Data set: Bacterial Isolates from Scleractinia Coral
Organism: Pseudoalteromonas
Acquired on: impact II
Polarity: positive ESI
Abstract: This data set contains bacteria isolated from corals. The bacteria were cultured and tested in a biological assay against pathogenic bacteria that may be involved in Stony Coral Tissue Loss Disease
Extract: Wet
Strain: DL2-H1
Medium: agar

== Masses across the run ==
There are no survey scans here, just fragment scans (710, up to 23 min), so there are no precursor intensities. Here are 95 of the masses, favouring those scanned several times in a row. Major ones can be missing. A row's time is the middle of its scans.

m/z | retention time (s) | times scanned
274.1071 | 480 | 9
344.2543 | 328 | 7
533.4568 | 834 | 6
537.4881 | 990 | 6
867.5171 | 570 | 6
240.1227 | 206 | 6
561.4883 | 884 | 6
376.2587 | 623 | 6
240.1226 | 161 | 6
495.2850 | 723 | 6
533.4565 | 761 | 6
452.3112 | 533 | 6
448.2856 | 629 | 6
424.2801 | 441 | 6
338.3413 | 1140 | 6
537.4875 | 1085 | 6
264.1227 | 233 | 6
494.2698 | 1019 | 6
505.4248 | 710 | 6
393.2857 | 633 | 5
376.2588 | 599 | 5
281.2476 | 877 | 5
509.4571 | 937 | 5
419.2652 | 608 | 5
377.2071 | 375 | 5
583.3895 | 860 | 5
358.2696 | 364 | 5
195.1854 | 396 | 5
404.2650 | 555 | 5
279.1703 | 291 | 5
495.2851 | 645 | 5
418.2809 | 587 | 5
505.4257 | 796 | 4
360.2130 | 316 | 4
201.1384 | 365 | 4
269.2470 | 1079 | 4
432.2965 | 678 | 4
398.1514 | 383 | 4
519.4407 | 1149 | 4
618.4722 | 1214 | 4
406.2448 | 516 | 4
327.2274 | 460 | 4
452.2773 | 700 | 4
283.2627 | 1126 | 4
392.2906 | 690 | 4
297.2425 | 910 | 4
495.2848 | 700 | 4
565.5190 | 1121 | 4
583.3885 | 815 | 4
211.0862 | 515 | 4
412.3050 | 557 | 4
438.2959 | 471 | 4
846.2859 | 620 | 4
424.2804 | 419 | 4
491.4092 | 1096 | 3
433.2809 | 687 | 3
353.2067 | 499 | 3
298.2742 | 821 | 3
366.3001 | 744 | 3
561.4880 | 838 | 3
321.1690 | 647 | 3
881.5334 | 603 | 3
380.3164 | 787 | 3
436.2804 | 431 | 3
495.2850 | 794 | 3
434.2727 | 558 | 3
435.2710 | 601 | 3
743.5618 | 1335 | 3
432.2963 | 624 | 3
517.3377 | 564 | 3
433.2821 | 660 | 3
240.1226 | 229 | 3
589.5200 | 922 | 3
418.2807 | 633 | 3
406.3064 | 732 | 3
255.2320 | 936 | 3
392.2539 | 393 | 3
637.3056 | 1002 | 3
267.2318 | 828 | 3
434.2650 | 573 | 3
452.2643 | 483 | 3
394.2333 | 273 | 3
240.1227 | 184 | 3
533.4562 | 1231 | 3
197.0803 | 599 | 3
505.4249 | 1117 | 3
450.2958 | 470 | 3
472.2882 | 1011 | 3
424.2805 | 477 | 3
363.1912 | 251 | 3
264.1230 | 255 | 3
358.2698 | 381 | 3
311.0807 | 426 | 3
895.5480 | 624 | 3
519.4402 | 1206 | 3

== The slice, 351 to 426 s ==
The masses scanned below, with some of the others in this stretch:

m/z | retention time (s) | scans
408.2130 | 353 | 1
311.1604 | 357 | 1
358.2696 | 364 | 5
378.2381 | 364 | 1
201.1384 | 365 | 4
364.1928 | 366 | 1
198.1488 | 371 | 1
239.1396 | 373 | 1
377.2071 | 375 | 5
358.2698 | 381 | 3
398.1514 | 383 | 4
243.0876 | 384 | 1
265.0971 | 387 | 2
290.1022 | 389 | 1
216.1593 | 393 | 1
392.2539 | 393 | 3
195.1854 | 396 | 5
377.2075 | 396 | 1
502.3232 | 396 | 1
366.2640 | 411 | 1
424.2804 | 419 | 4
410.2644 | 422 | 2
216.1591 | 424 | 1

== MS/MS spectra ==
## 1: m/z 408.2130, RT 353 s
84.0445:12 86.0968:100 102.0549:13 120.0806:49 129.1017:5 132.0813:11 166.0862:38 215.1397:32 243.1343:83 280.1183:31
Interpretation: [M+H]+ of C20H29N3O6; a weak lead is Ile-Glu-Phe, CCC(C)C(N)C(=O)NC(CCC(=O)O)C(=O)NC(Cc1ccccc1)C(=O)O or something close to it.
Peaks:
  84.0445: C4H6NO+
  86.0968: C5H12N+
  102.0549: C4H8NO2+
  120.0806: C8H10N+
  129.1017: C6H13N2O+
  132.0813: C9H10N+
  166.0862: C9H12NO2+
  215.1397: C10H19N2O3+
  243.1343: C11H19N2O4+
  280.1183: C14H18NO5+
Structure candidates for C20H29N3O6 [M+H]+, most likely first:
  Ile-Glu-Phe, CCC(C)C(N)C(=O)NC(CCC(=O)O)C(=O)NC(Cc1ccccc1)C(=O)O: 0.34
  Leu-Glu-Phe, CC(C)CC(N)C(=O)NC(CCC(=O)O)C(=O)NC(Cc1ccccc1)C(=O)O: 0.09
  Glu-Ile-Phe, CCC(C)C(NC(=O)C(N)CCC(=O)O)C(=O)NC(Cc1ccccc1)C(=O)O: 0.04
  other: 0.53

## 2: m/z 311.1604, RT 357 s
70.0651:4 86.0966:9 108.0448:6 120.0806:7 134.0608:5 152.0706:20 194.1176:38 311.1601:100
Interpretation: Likely formula C15H22N2O5 ([M+H]+, ion C15H23N2O5+).
Peaks:
  70.0651: C4H8N+
  86.0966: C5H12N+
  108.0448: C6H6NO+
  120.0806: C8H10N+
  134.0608: C8H8NO+
  152.0706: C8H10NO2+
  194.1176: C11H16NO2+
  311.1601: C15H23N2O5+ (precursor)

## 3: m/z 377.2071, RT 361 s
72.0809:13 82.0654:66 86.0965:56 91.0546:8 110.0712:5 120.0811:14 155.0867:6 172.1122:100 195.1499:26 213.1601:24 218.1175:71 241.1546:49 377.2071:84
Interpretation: Likely formula C20H28N2O5 ([M+H]+, ion C20H29N2O5+). Likely class: Carboxylic acids and derivatives.
Peaks:
  72.0809: C4H10N+
  82.0654: C5H8N+
  86.0965: C5H12N+
  91.0546: C7H7+
  120.0811: C8H10N+
  172.1122: C12H14N+
  195.1499: C11H19N2O+
  213.1601: C11H21N2O2+
  218.1175: C13H16NO2+
  241.1546: C12H21N2O3+
  377.2071: C20H29N2O5+ (precursor)

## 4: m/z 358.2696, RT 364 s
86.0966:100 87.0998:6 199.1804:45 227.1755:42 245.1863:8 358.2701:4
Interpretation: Likely formula C18H35N3O4 ([M+H]+, ion C18H36N3O4+).
Peaks:
  86.0966: C5H12N+
  199.1804: C11H23N2O+
  227.1755: C12H23N2O2+
  245.1863: C12H25N2O3+
  358.2701: C18H36N3O4+ (precursor)
Structure candidates for C18H35N3O4 [M+H]+, most likely first:
  Leu-leu-leu, CC(C)CC(N)C(=O)NC(CC(C)C)C(=O)NC(CC(C)C)C(=O)O: 0.15
  Ile-Ile-Ile, CCC(C)C(N)C(=O)NC(C(=O)NC(C(=O)O)C(C)CC)C(C)CC: 0.04
  other: 0.81

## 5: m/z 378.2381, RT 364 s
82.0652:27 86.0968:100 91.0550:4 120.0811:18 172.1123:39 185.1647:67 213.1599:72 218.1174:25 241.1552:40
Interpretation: Candidate ion formulas, none certain: C20H32N3O4+ 0.69. If right, neutral C20H31N3O4, [M+H]+. If C20H32N3O4+: fragment formulas: 241.1552 C12H21N2O3+, 218.1174 C13H16NO2+, 213.1599 C11H21N2O2+, 185.1647 C10H21N2O+, 172.1123 C12H14N+, 120.0811 C8H10N+, 91.0550 C7H7+, 86.0968 C5H12N+, 82.0652 C5H8N+.

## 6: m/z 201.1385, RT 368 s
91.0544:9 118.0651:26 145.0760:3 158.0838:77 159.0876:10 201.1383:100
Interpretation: Likely formula C13H16N2 ([M+H]+, ion C13H17N2+). Likely class: Azoles.
Peaks:
  91.0544: C7H7+
  118.0651: C8H8N+ (C5H9N lost)
  145.0760: C9H9N2+ (C4H8 lost)
  158.0838: C10H10N2+•
  201.1383: C13H17N2+ (precursor)
Structure candidates for C13H16N2 [M+H]+, most likely first:
  2-butyl-5-phenyl-1H-imidazole, CCCCc1ncc(-c2ccccc2)[nH]1: 0.46
  2-(2-methylpropyl)-5-phenyl-1H-imidazole, CC(C)Cc1ncc(-c2ccccc2)[nH]1: 0.04
  2-butan-2-yl-5-phenyl-1H-imidazole, CCC(C)c1ncc(-c2ccccc2)[nH]1: 0.03
  other: 0.47

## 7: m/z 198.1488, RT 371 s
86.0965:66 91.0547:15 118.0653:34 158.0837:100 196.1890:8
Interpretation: Tentative composition C11H20NO2+.
Peaks:
  86.0965: C5H12N+
  91.0547: C7H7+
  118.0653: C8H8N+

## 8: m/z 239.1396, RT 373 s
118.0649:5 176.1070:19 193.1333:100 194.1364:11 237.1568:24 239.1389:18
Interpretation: Likely formula C12H18N2O3 ([M+H]+, ion C12H19N2O3+).
Peaks:
  118.0649: C8H8N+
  176.1070: C11H14NO+ (CH5NO2 lost)
  193.1333: C11H17N2O+ (CH2O2 lost)
  239.1389: C12H19N2O3+ (precursor)

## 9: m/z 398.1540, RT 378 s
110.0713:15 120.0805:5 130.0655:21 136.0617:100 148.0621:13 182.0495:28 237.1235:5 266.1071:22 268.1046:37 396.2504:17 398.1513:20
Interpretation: Low-mass fragments fit 130.0655 C9H8N+, 120.0805 C8H10N+. Often a marker: 130.0655 (indole methylene); isomers are possible.

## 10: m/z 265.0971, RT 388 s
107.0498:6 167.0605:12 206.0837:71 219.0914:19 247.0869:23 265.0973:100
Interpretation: Likely formula C16H12N2O2 ([M+H]+, ion C16H13N2O2+).
Peaks:
  107.0498: C7H7O+
  167.0605: C11H7N2+ (C5H6O2 lost)
  206.0837: C14H10N2+•
  219.0914: C15H11N2+ (CH2O2 lost)
  247.0869: C16H11N2O+ (H2O lost)
  265.0973: C16H13N2O2+ (precursor)
Structure candidates for C16H12N2O2 [M+H]+, most likely first:
  Perlolyrine, OCc1ccc(-c2nccc3c2[nH]c2ccccc23)o1: 0.45
  [2-(9H-pyrido[3,4-b]indol-1-yl)furan-3-yl]methanol, OCc1ccoc1-c1nccc2c1[nH]c1ccccc12: 0.20
  OCc1ccc(-c2nccc3[nH]c4ccccc4c23)o1: 0.05
  other: 0.30

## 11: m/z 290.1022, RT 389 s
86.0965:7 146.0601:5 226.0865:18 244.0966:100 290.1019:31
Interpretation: Likely formula C15H15NO5 ([M+H]+, ion C15H16NO5+).
Peaks:
  146.0601: C9H8NO+
  226.0865: C14H12NO2+ (CH2O2 + H2O lost)
  244.0966: C14H14NO3+ (CH2O2 lost)
  290.1019: C15H16NO5+ (precursor)

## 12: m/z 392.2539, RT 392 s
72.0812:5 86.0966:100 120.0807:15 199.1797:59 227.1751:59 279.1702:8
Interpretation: [M+H]+ of C21H33N3O4; a weak lead is Leu-Leu-Phe, CC(C)CC(N)C(=O)NC(CC(C)C)C(=O)NC(Cc1ccccc1)C(=O)O or something close to it. Likely class: Polypeptides.
Peaks:
  72.0812: C4H10N+
  86.0966: C5H12N+
  120.0807: C8H10N+
  199.1797: C11H23N2O+
  227.1751: C12H23N2O2+
  279.1702: C15H23N2O3+
Structure candidates for C21H33N3O4 [M+H]+, most likely first:
  Leu-Leu-Phe, CC(C)CC(N)C(=O)NC(CC(C)C)C(=O)NC(Cc1ccccc1)C(=O)O: 0.21
  Ile-Leu-Phe, CCC(C)C(N)C(=O)NC(CC(C)C)C(=O)NC(Cc1ccccc1)C(=O)O: 0.05
  Leu-Ile-Phe, CCC(C)C(NC(=O)C(N)CC(C)C)C(=O)NC(Cc1ccccc1)C(=O)O: 0.05
  Ile-Ile-Phe, CCC(C)C(N)C(=O)NC(C(=O)NC(Cc1ccccc1)C(=O)O)C(C)CC: 0.04
  other: 0.65

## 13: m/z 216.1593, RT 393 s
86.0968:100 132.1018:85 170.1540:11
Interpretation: Likely formula C11H21NO3 ([M+H]+, ion C11H22NO3+). Likely class: Carboxylic acids and derivatives.
Peaks:
  86.0968: C5H12N+
  132.1018: C6H14NO2+ (C5H8O lost)
  170.1540: C10H20NO+ (CH2O2 lost)
Structure candidates for C11H21NO3 [M+H]+, most likely first:
  4-methyl-2-(3-methylbutanoylamino)pentanoic acid, CC(C)CC(=O)NC(CC(C)C)C(=O)O (in silico): 0.05
  4-methyl-2-(2-methylbutanoylamino)pentanoic acid, CCC(C)C(=O)NC(CC(C)C)C(=O)O: 0.05
  other: 0.90

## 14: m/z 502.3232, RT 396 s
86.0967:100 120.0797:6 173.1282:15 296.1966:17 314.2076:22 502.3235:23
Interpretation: Likely formula C23H43N5O7 ([M+H]+, ion C23H44N5O7+). A better scan would help confirm this.
Peaks:
  86.0967: C5H12N+
  120.0797: C8H10N+
  173.1282: C8H17N2O2+
  296.1966: C15H26N3O3+
  314.2076: C15H28N3O4+
  502.3235: C23H44N5O7+ (precursor)

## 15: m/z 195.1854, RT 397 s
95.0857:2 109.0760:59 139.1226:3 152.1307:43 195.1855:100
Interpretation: Composition C12H23N2+; not identified further. Likely class: Azoles.
Peaks:
  109.0760: C6H9N2+ (C6H14 lost)
  139.1226: C8H15N2+ (C4H8 lost)
  195.1855: C12H23N2+ (precursor)

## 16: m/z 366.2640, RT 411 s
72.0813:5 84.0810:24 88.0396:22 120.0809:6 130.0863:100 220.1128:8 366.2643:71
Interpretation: Likely formula C21H35NO4 ([M+H]+, ion C21H36NO4+).
Peaks:
  72.0813: C4H10N+
  84.0810: C5H10N+
  88.0396: C3H6NO2+
  120.0809: C8H10N+
  130.0863: C6H12NO2+
  366.2643: C21H36NO4+ (precursor)

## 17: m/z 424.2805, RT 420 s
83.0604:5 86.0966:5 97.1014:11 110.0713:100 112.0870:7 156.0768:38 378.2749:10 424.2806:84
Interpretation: Likely formula C22H37N3O5 ([M+H]+, ion C22H38N3O5+).
Peaks:
  83.0604: C4H7N2+
  86.0966: C5H12N+
  97.1014: C7H13+
  110.0713: C5H8N3+
  112.0870: C5H10N3+
  156.0768: C6H10N3O2+
  378.2749: C21H36N3O3+ (CH2O2 lost)
  424.2806: C22H38N3O5+ (precursor)
Structure candidates for C22H37N3O5 [M+H]+, most likely first:
  O=C(O)CCCCCCCCCCCCCCC(=O)NC(Cc1cnc[nH]1)C(=O)O (in silico): 0.13
  CCCCCCCC(=O)OCCCCCCCC(=O)NC(Cc1cnc[nH]1)C(=O)O (in silico): 0.03
  other: 0.84

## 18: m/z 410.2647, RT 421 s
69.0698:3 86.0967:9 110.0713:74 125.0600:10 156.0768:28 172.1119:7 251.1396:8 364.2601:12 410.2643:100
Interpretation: Likely formula C21H35N3O5 ([M+H]+, ion C21H36N3O5+).
Peaks:
  69.0698: C5H9+
  86.0967: C5H12N+
  110.0713: C5H8N3+
  125.0600: C7H9O2+
  156.0768: C6H10N3O2+
  172.1119: C12H14N+
  251.1396: C13H19N2O3+
  364.2601: C20H34N3O3+ (CH2O2 lost)
  410.2643: C21H36N3O5+ (precursor)
Structure candidates for C21H35N3O5 [M+H]+, most likely first:
  O=C(O)CCCCCCCCCCCCCC(=O)NC(Cc1cnc[nH]1)C(=O)O (in silico): 0.21
  other: 0.79

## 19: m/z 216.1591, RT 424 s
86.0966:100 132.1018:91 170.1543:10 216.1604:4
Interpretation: Likely formula C11H21NO3 ([M+H]+, ion C11H22NO3+). Likely class: Carboxylic acids and derivatives.
Peaks:
  86.0966: C5H12N+
  132.1018: C6H14NO2+ (C5H8O lost)
  170.1543: C10H20NO+ (CH2O2 lost)
  216.1604: C11H22NO3+ (precursor)
Structure candidates for C11H21NO3 [M+H]+, most likely first:
  4-methyl-2-(3-methylbutanoylamino)pentanoic acid, CC(C)CC(=O)NC(CC(C)C)C(=O)O (in silico): 0.05
  4-methyl-2-(2-methylbutanoylamino)pentanoic acid, CCC(C)C(=O)NC(CC(C)C)C(=O)O: 0.05
  other: 0.90

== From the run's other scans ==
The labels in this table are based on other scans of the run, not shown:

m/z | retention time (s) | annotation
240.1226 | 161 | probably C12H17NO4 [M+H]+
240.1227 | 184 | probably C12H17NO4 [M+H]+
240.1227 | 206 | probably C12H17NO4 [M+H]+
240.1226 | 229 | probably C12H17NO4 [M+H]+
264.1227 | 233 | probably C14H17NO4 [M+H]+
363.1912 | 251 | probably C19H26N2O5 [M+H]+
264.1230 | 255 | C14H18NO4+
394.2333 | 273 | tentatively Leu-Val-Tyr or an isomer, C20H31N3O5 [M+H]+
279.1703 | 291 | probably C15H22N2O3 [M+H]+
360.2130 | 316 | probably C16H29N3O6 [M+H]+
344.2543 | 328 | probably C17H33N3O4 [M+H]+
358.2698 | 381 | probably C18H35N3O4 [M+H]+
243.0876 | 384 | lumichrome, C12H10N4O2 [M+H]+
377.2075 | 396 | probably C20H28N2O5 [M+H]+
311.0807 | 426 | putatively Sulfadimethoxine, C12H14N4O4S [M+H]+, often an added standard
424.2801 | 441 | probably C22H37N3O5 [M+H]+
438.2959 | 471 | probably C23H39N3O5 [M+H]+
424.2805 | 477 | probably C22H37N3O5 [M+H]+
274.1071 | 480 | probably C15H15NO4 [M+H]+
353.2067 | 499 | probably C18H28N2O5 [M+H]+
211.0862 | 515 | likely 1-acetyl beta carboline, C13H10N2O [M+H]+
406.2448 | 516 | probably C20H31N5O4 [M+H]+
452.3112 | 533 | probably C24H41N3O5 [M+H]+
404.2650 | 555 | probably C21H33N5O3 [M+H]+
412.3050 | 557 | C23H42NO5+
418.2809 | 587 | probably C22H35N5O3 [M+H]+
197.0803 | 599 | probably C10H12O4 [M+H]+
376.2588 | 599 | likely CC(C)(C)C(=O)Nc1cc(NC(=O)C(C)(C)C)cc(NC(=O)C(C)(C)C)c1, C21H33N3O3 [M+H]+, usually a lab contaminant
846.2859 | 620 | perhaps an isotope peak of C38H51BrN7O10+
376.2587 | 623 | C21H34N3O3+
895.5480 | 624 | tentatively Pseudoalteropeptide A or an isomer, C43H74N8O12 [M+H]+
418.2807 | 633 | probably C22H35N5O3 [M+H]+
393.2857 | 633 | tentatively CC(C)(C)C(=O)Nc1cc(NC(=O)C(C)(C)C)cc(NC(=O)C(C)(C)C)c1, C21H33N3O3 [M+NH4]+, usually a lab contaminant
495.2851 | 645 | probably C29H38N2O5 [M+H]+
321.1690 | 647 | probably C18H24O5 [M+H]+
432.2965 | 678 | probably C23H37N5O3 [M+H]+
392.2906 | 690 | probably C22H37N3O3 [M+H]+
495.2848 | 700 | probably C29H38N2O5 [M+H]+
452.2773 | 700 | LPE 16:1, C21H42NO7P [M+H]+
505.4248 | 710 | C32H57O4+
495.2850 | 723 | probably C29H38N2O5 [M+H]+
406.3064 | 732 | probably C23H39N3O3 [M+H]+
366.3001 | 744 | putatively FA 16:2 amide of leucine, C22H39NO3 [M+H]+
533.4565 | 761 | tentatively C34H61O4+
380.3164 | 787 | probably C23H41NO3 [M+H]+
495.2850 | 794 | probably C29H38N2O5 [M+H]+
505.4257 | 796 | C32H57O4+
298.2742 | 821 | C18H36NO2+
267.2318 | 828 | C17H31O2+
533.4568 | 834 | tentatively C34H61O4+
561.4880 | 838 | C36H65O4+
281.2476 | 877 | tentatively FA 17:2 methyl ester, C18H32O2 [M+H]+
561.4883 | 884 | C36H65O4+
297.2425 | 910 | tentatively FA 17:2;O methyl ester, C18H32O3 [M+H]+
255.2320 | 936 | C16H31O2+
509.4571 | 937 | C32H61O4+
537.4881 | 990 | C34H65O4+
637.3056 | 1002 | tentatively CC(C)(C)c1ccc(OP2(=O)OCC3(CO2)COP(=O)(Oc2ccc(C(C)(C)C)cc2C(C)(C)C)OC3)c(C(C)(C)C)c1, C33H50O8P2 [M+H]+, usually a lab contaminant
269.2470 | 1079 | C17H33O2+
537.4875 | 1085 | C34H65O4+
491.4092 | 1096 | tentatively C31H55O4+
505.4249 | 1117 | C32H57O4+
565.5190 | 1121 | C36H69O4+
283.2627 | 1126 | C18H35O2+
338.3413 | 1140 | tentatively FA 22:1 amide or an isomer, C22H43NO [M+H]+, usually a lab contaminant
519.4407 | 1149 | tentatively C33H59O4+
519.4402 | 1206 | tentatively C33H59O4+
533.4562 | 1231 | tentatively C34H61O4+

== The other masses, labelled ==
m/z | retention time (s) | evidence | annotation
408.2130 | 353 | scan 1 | tentatively Ile-Glu-Phe or an isomer, C20H29N3O6 [M+H]+
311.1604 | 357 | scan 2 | probably C15H22N2O5 [M+H]+
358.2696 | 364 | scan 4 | probably C18H35N3O4 [M+H]+
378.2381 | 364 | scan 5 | unassigned
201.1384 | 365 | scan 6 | probably C13H16N2 [M+H]+
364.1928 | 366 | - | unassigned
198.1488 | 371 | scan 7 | tentatively C11H20NO2+
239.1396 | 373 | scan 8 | probably C12H18N2O3 [M+H]+
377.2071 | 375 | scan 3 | probably C20H28N2O5 [M+H]+
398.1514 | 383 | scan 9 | unassigned
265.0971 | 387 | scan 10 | probably C16H12N2O2 [M+H]+
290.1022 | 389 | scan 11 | probably C15H15NO5 [M+H]+
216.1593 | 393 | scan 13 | probably C11H21NO3 [M+H]+
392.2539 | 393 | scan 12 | tentatively Leu-Leu-Phe or an isomer, C21H33N3O4 [M+H]+
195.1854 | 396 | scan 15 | C12H23N2+
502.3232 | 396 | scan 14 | probably C23H43N5O7 [M+H]+
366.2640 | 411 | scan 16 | probably C21H35NO4 [M+H]+
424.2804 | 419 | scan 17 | probably C22H37N3O5 [M+H]+
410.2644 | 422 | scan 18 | probably C21H35N3O5 [M+H]+
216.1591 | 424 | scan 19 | probably C11H21NO3 [M+H]+
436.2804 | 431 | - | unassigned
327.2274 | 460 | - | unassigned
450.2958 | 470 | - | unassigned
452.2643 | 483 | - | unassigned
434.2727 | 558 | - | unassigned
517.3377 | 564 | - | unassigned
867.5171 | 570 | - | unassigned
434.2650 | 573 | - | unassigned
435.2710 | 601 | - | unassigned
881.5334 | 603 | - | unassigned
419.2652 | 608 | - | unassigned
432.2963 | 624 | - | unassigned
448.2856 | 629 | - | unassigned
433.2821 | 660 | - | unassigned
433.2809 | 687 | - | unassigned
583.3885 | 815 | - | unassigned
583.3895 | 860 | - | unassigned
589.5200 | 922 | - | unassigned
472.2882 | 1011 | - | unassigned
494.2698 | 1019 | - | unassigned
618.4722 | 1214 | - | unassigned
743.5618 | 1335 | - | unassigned